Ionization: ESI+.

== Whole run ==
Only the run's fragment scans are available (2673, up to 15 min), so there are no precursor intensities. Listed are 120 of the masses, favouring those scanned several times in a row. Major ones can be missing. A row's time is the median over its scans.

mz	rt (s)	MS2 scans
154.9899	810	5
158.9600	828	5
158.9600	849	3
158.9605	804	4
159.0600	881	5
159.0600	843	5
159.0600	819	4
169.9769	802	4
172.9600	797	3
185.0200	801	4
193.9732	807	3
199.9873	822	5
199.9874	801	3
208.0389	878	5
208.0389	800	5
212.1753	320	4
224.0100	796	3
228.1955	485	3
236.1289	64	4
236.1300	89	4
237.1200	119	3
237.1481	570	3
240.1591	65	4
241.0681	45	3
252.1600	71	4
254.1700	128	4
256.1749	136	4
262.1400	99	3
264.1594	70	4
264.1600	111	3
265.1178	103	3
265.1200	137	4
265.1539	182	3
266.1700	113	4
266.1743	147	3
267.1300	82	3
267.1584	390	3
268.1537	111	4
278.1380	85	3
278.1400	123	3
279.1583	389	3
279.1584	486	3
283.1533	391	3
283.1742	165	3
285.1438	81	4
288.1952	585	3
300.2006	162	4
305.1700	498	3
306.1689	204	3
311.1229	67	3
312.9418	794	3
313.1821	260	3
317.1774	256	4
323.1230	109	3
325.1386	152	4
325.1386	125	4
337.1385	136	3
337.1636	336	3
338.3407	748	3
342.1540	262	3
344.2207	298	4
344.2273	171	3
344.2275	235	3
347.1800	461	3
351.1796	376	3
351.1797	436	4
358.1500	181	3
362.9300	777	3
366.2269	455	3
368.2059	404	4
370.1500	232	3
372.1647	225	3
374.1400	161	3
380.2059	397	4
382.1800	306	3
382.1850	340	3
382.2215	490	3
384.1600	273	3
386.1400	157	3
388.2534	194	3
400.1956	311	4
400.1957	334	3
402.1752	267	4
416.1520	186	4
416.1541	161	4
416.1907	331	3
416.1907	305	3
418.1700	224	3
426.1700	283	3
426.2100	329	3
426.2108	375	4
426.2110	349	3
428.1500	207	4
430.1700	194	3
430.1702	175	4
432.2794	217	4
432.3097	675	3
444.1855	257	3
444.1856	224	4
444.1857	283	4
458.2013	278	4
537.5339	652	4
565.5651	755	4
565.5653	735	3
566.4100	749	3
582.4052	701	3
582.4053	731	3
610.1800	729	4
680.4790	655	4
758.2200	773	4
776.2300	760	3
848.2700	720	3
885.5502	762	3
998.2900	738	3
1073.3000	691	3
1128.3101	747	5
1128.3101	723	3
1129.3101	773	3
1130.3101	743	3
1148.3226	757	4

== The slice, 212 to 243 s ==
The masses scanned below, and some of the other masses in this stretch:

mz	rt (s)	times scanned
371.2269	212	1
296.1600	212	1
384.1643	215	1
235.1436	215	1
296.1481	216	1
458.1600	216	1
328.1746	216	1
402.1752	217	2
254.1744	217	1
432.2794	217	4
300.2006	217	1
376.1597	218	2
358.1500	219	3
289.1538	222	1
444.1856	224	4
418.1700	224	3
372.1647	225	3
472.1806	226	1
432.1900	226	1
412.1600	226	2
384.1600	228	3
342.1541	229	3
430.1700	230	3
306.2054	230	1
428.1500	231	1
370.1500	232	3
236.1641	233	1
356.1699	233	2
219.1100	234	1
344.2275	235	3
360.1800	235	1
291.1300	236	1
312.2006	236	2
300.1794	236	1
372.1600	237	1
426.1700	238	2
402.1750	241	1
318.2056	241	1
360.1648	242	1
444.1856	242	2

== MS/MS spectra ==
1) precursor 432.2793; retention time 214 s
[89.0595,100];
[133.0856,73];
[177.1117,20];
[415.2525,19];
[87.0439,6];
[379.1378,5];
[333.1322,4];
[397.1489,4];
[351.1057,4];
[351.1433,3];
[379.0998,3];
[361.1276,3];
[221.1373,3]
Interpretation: Likely Nonaethylene glycol, OCCOCCOCCOCCOCCOCCOCCOCCOCCO (C18H38O10, [M+NH4]+). Estimated probability 0.86. Likely class: Organooxygen compounds.
Fragment ions: 87.0439 C4H7O2+; 89.0595 C4H9O2+; 177.1117 C8H17O4+; 415.2525 C18H39O10+ (NH3 lost)
Structure candidates for C18H38O10 [M+NH4]+, most likely first: Nonaethylene glycol, OCCOCCOCCOCCOCCOCCOCCOCCOCCO, p=0.86; not listed, p=0.14

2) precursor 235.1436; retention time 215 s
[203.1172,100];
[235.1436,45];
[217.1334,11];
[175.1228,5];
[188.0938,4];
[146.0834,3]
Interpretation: The ion is C13H19N2O2+. Estimated probability 1.00.
Fragment ions: 175.1228 C11H15N2+ (C2H4O2 lost); 203.1172 C12H15N2O+ (CH4O lost); 217.1334 C13H17N2O+ (H2O lost); 235.1436 C13H19N2O2+ (precursor)

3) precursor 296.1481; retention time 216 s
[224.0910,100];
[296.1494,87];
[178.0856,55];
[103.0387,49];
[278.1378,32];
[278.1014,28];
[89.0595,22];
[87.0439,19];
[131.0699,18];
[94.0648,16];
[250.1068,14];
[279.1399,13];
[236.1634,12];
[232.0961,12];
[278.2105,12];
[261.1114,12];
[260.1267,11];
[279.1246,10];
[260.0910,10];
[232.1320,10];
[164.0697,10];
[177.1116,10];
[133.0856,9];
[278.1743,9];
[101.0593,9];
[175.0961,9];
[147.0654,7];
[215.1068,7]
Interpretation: Ion formula probably C15H22NO5+. This scan alone may not settle the call. Estimated probability 0.75.
Fragment ions: 87.0439 C4H7O2+; 89.0595 C4H9O2+; 94.0648 C6H8N+; 101.0593 C5H9O2+ (C10H13NO3 lost); 103.0387 C4H7O3+ (C11H15NO2 lost); 131.0699 C6H11O3+ (C9H11NO2 lost); 147.0654 C6H11O4+ (C9H11NO lost); 164.0697 C9H10NO2+ (C6H12O3 lost); 175.0961 C8H15O4+ (C7H7NO lost); 177.1116 C8H17O4+ (C7H5NO lost); 178.0856 C10H12NO2+ (C5H10O3 lost); 215.1068 C14H15O2+; 224.0910 C11H14NO4+ (C4H8O lost); 232.0961 C13H14NO3+; 232.1320 C14H18NO2+ (CH2O2 + H2O lost); 250.1068 C13H16NO4+ (C2H6O lost); 260.1267 C15H18NO3+ (2 H2O lost); 261.1114 C15H17O4+ (H2O + NH3 lost); 278.1378 C15H20NO4+ (H2O lost); 296.1494 C15H22NO5+ (precursor)

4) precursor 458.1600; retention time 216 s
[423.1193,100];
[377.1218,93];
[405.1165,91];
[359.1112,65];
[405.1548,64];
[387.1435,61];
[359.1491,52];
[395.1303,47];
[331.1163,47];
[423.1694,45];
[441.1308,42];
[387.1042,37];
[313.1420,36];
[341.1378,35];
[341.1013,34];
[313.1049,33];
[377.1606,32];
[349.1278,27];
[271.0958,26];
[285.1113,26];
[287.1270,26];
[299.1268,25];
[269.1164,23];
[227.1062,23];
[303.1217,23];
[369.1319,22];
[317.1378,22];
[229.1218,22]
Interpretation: Reads as metal adduct ion. Estimated probability 0.59.

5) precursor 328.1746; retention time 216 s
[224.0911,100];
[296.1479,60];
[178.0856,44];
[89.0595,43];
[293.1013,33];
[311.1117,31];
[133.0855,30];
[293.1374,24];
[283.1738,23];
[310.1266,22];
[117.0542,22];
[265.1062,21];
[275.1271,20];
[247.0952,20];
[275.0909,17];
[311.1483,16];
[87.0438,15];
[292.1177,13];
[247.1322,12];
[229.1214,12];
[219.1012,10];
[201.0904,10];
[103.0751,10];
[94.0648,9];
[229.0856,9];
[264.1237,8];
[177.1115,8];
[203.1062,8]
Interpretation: The ion is C16H26NO6+. Estimated probability 0.98.
Fragment ions: 87.0438 C4H7O2+; 89.0595 C4H9O2+; 103.0751 C5H11O2+; 117.0542 C5H9O3+; 177.1115 C8H17O4+ (C8H9NO2 lost); 178.0856 C10H12NO2+ (C6H14O4 lost); 201.0904 C13H13O2+; 203.1062 C13H15O2+; 219.1012 C13H15O3+; 224.0911 C11H14NO4+ (C5H12O2 lost); 229.0856 C14H13O3+; 229.1214 C15H17O2+; 247.0952 C14H15O4+; 247.1322 C15H19O3+; 265.1062 C14H17O5+; 275.1271 C16H19O4+ (2 H2O + NH3 lost); 293.1374 C16H21O5+ (H2O + NH3 lost); 296.1479 C15H22NO5+ (CH4O lost); 311.1483 C16H23O6+ (NH3 lost)

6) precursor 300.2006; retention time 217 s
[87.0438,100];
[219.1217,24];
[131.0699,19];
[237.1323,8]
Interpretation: Tentatively Hexaethylene glycol, OCCOCCOCCOCCOCCOCCO (C12H26O7, [M+NH4]+). Estimated probability 0.61.
Fragment ions: 87.0438 C4H7O2+; 131.0699 C6H11O3+; 219.1217 C10H19O5+; 237.1323 C10H21O6+
Structure candidates for C12H26O7 [M+NH4]+, most likely first: Hexaethylene glycol, OCCOCCOCCOCCOCCOCCO, p=0.61; not listed, p=0.39

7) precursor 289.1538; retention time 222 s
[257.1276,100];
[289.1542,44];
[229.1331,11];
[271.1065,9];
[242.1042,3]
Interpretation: Tentatively COC(=O)c1ccc(C)cc1C1=NC(C)(C(C)C)C(=O)N1 (C16H20N2O3, [M+H]+). Estimated probability 0.61.
Fragment ions: 229.1331 C14H17N2O+ (C2H4O2 lost); 257.1276 C15H17N2O2+ (CH4O lost); 289.1542 C16H21N2O3+ (precursor)
Structure candidates for C16H20N2O3 [M+H]+, most likely first: COC(=O)c1ccc(C)cc1C1=NC(C)(C(C)C)C(=O)N1, p=0.61; Imazamethabenz methyl (meta), COC(=O)c1cc(C)ccc1C1=NC(C)(C(C)C)C(=O)N1, p=0.16; Rollipyrrole, C=CC1=C(C)C(=O)NC1(C=C1NC(=O)C(CC)=C1C)OC, p=0.06; CCC1=C(C)C(=O)NC1=Cc1[nH]c(C)c(C(=O)OC)c1C, p=0.04; not listed, p=0.13

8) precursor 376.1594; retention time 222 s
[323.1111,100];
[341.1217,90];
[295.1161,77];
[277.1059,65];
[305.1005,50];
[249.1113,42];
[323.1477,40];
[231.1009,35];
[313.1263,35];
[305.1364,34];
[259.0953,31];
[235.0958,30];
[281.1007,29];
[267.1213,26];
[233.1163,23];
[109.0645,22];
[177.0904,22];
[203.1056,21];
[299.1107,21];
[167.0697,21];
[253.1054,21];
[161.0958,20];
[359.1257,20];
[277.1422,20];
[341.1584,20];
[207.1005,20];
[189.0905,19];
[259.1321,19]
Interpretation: Ion C16H26NO9+, likely [M+NH4]+ of C16H22O9; structure open. Estimated probability 0.97.
Fragment ions: 109.0645 C7H9O+; 161.0958 C11H13O+; 167.0697 C9H11O3+; 177.0904 C11H13O2+ (C5H13NO7 lost); 189.0905 C12H13O2+; 203.1056 C13H15O2+; 207.1005 C12H15O3+ (C4H11NO6 lost); 231.1009 C14H15O3+; 233.1163 C14H17O3+; 235.0958 C13H15O4+; 249.1113 C14H17O4+; 253.1054 C13H17O5+ (C3H9NO4 lost); 259.0953 C15H15O4+; 267.1213 C14H19O5+ (C2H7NO4 lost); 277.1059 C15H17O5+; 281.1007 C14H17O6+; 295.1161 C15H19O6+; 299.1107 C14H19O7+ (C2H7NO2 lost); 305.1005 C16H17O6+; 313.1263 C15H21O7+ (CH5NO2 lost); 323.1111 C16H19O7+ (2 H2O + NH3 lost); 341.1217 C16H21O8+ (H2O + NH3 lost)

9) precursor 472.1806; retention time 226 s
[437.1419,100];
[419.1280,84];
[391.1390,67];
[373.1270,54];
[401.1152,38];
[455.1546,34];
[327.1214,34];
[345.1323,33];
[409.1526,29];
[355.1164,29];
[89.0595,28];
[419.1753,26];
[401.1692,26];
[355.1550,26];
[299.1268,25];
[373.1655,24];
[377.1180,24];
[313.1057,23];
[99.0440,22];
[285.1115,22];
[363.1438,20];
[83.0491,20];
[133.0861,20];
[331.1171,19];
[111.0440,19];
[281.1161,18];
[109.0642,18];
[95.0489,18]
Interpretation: Ion C21H30NO11+, likely [M+NH4]+ of C21H26O11; structure open. Estimated probability 0.96.
Fragment ions: 83.0491 C5H7O+; 89.0595 C4H9O2+; 95.0489 C6H7O+; 99.0440 C5H7O2+; 109.0642 C7H9O+; 111.0440 C6H7O2+; 281.1161 C18H17O3+; 299.1268 C18H19O4+; 313.1057 C18H17O5+; 327.1214 C19H19O5+; 331.1171 C18H19O6+; 345.1323 C19H21O6+; 355.1164 C20H19O6+; 363.1438 C19H23O7+ (C2H7NO4 lost); 373.1270 C20H21O7+; 391.1390 C20H23O8+; 437.1419 C21H25O10+ (H2O + NH3 lost); 455.1546 C21H27O11+ (NH3 lost)

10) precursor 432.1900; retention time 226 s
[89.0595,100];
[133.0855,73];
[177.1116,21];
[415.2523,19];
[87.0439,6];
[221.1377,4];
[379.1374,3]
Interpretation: Fragments with one fitting formula: 89.0595 C4H9O2+, 87.0439 C4H7O2+. No confident formula. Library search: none.

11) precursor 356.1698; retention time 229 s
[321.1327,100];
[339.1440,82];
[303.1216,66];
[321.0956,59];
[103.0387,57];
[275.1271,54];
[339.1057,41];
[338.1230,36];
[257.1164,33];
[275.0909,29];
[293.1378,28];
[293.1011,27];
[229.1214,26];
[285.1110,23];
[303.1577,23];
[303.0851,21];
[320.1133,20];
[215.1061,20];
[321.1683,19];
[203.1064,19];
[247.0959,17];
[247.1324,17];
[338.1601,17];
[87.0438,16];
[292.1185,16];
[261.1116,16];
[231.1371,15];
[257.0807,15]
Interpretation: Precursor loses NH3 to 339.1440, H2O to 338.1601, H2O + NH3 to 321.1327. Ranked ion formulas (unconfirmed): C17H26NO7+ 0.88. Under C17H26NO7+: assigned product ions: 339.1440 C17H23O7+, 338.1601 C17H24NO6+, 321.1327 C17H21O6+, 303.1216 C17H19O5+, 293.1378 C16H21O5+, 293.1011 C15H17O6+, 292.1185 C15H18NO5+, 285.1110 C17H17O4+, 275.1271 C16H19O4+, 275.0909 C15H15O5+, 261.1116 C15H17O4+, 257.1164 C16H17O3+, 257.0807 C15H13O4+, 247.1324 C15H19O3+, 247.0959 C14H15O4+, 231.1371 C15H19O2+, 229.1214 C15H17O2+, 215.1061 C14H15O2+, 203.1064 C13H15O2+, 103.0387 C4H7O3+, 87.0438 C4H7O2+. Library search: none.

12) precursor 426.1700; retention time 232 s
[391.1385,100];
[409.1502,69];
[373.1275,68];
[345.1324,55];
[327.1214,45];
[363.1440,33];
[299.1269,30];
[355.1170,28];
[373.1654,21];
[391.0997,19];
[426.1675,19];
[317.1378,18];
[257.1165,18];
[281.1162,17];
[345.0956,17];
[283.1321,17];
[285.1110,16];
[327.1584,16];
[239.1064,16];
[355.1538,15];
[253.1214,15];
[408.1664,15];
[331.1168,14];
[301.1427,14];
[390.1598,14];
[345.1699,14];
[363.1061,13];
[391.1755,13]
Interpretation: No confident formula. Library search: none.

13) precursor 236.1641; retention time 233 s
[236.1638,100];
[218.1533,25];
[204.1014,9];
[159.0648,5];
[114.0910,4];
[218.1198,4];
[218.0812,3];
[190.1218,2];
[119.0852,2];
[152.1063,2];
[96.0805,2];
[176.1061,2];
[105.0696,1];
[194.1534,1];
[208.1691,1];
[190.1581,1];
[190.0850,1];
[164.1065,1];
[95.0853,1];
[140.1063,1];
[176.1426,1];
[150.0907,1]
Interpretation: The ion is C14H22NO2+. Estimated probability 1.00.
Fragment ions: 96.0805 C6H10N+ (C8H12O2 lost); 105.0696 C8H9+ (C6H13NO2 lost); 114.0910 C6H12NO+ (C8H10O lost); 119.0852 C9H11+ (C5H11NO2 lost); 152.1063 C9H14NO+ (C5H8O lost); 176.1061 C11H14NO+ (C3H8O lost); 190.1218 C12H16NO+ (C2H6O lost); 190.1581 C13H20N+ (CH2O2 lost); 194.1534 C12H20NO+ (C2H2O lost); 208.1691 C13H22NO+ (CO lost); 218.1533 C14H20NO+ (H2O lost); 236.1638 C14H22NO2+ (precursor)

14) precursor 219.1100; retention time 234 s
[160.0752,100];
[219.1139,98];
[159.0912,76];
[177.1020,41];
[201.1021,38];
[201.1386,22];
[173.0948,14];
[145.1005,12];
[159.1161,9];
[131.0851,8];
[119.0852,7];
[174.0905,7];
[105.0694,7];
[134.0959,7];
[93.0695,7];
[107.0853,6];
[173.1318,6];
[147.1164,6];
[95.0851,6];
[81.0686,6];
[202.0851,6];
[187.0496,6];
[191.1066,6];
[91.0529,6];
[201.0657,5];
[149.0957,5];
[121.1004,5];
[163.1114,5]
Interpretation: Fragments with one fitting formula: 134.0959 C9H12N+, 119.0852 C9H11+, 107.0853 C8H11+, 105.0694 C8H9+, 95.0851 C7H11+, 93.0695 C7H9+. No confident formula. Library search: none.

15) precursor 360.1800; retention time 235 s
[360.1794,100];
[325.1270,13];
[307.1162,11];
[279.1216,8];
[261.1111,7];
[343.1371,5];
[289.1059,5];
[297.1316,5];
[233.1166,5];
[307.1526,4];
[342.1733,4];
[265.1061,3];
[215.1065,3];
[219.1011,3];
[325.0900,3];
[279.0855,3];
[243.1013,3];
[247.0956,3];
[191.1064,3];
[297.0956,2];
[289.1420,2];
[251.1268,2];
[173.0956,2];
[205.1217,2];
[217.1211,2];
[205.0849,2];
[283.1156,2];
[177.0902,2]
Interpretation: No confident formula. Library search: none.

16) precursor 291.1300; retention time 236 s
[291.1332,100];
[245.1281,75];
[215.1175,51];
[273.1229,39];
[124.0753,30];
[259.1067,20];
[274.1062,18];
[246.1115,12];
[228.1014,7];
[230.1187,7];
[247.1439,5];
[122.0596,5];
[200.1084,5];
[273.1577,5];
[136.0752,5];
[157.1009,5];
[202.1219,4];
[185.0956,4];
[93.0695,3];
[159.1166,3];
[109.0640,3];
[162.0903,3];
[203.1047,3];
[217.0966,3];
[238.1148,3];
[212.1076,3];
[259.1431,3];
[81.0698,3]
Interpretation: Fragments with one fitting formula: 136.0752 C8H10NO+, 124.0753 C7H10NO+, 122.0596 C7H8NO+. No confident formula. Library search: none.

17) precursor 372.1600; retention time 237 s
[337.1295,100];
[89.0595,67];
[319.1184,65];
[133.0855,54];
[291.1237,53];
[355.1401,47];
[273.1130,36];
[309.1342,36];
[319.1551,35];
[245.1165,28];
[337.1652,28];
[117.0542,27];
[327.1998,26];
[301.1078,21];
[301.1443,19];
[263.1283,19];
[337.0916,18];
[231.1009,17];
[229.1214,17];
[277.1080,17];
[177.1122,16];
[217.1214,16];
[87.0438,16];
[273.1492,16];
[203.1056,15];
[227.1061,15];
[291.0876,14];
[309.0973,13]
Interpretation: Reads as metal adduct ion. Estimated probability 0.65.

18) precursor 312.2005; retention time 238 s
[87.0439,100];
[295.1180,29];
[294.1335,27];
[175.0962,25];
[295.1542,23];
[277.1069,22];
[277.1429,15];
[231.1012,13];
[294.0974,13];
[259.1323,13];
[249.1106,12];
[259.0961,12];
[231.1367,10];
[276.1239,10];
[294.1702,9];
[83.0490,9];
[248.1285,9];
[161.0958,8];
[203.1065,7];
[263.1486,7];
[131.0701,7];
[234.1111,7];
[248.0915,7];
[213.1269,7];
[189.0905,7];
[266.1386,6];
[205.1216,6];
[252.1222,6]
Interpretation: Ion C13H30NO7+, likely [M+NH4]+ of C13H26O7; structure open. Some main peaks are unassigned, so the spectrum may be mixed.

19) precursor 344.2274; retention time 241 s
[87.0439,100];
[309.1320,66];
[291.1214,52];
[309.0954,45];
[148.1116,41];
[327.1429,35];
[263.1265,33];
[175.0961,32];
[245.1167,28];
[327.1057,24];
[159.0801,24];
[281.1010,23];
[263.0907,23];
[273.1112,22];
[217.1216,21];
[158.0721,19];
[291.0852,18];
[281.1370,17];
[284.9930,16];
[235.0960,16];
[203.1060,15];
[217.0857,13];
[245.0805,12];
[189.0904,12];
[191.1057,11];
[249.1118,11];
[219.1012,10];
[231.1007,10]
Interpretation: Fragments with one fitting formula: 87.0439 C4H7O2+. No confident formula. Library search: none.

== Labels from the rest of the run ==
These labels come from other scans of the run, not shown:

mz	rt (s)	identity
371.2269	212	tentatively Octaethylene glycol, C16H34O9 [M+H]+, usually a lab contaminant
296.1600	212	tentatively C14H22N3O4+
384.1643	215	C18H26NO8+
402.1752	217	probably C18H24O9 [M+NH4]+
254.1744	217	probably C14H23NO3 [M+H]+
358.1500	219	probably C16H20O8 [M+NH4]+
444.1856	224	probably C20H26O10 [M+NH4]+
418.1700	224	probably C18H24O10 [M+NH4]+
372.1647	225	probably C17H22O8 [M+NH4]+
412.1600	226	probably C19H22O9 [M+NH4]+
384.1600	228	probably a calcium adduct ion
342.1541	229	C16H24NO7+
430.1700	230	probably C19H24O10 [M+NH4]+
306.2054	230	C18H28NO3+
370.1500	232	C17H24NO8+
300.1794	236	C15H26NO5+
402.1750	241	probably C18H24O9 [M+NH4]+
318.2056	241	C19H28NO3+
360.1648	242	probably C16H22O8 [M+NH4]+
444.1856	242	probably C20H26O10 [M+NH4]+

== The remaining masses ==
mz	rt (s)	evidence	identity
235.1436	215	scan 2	C13H19N2O2+
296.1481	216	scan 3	tentatively C15H22NO5+
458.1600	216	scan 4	probably a metal adduct ion
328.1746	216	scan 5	C16H26NO6+
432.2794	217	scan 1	likely Nonaethylene glycol, C18H38O10 [M+NH4]+, usually a lab contaminant
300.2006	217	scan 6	tentatively Hexaethylene glycol, C12H26O7 [M+NH4]+, usually a lab contaminant
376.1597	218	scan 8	probably C16H22O9 [M+NH4]+
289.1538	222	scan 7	tentatively COC(=O)c1ccc(C)cc1C1=NC(C)(C(C)C)C(=O)N1, C16H20N2O3 [M+H]+
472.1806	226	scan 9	probably C21H26O11 [M+NH4]+
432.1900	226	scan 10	not assigned
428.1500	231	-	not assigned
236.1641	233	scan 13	C14H22NO2+
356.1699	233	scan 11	not assigned
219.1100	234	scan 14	not assigned
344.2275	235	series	probably a PEG-type polymer or detergent, one of a series 44.026 Da apart in neutral mass
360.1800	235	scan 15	not assigned
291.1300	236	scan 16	not assigned
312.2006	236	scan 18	probably C13H26O7 [M+NH4]+ (the spectrum may be mixed)
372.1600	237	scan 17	probably a metal adduct ion
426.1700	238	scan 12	not assigned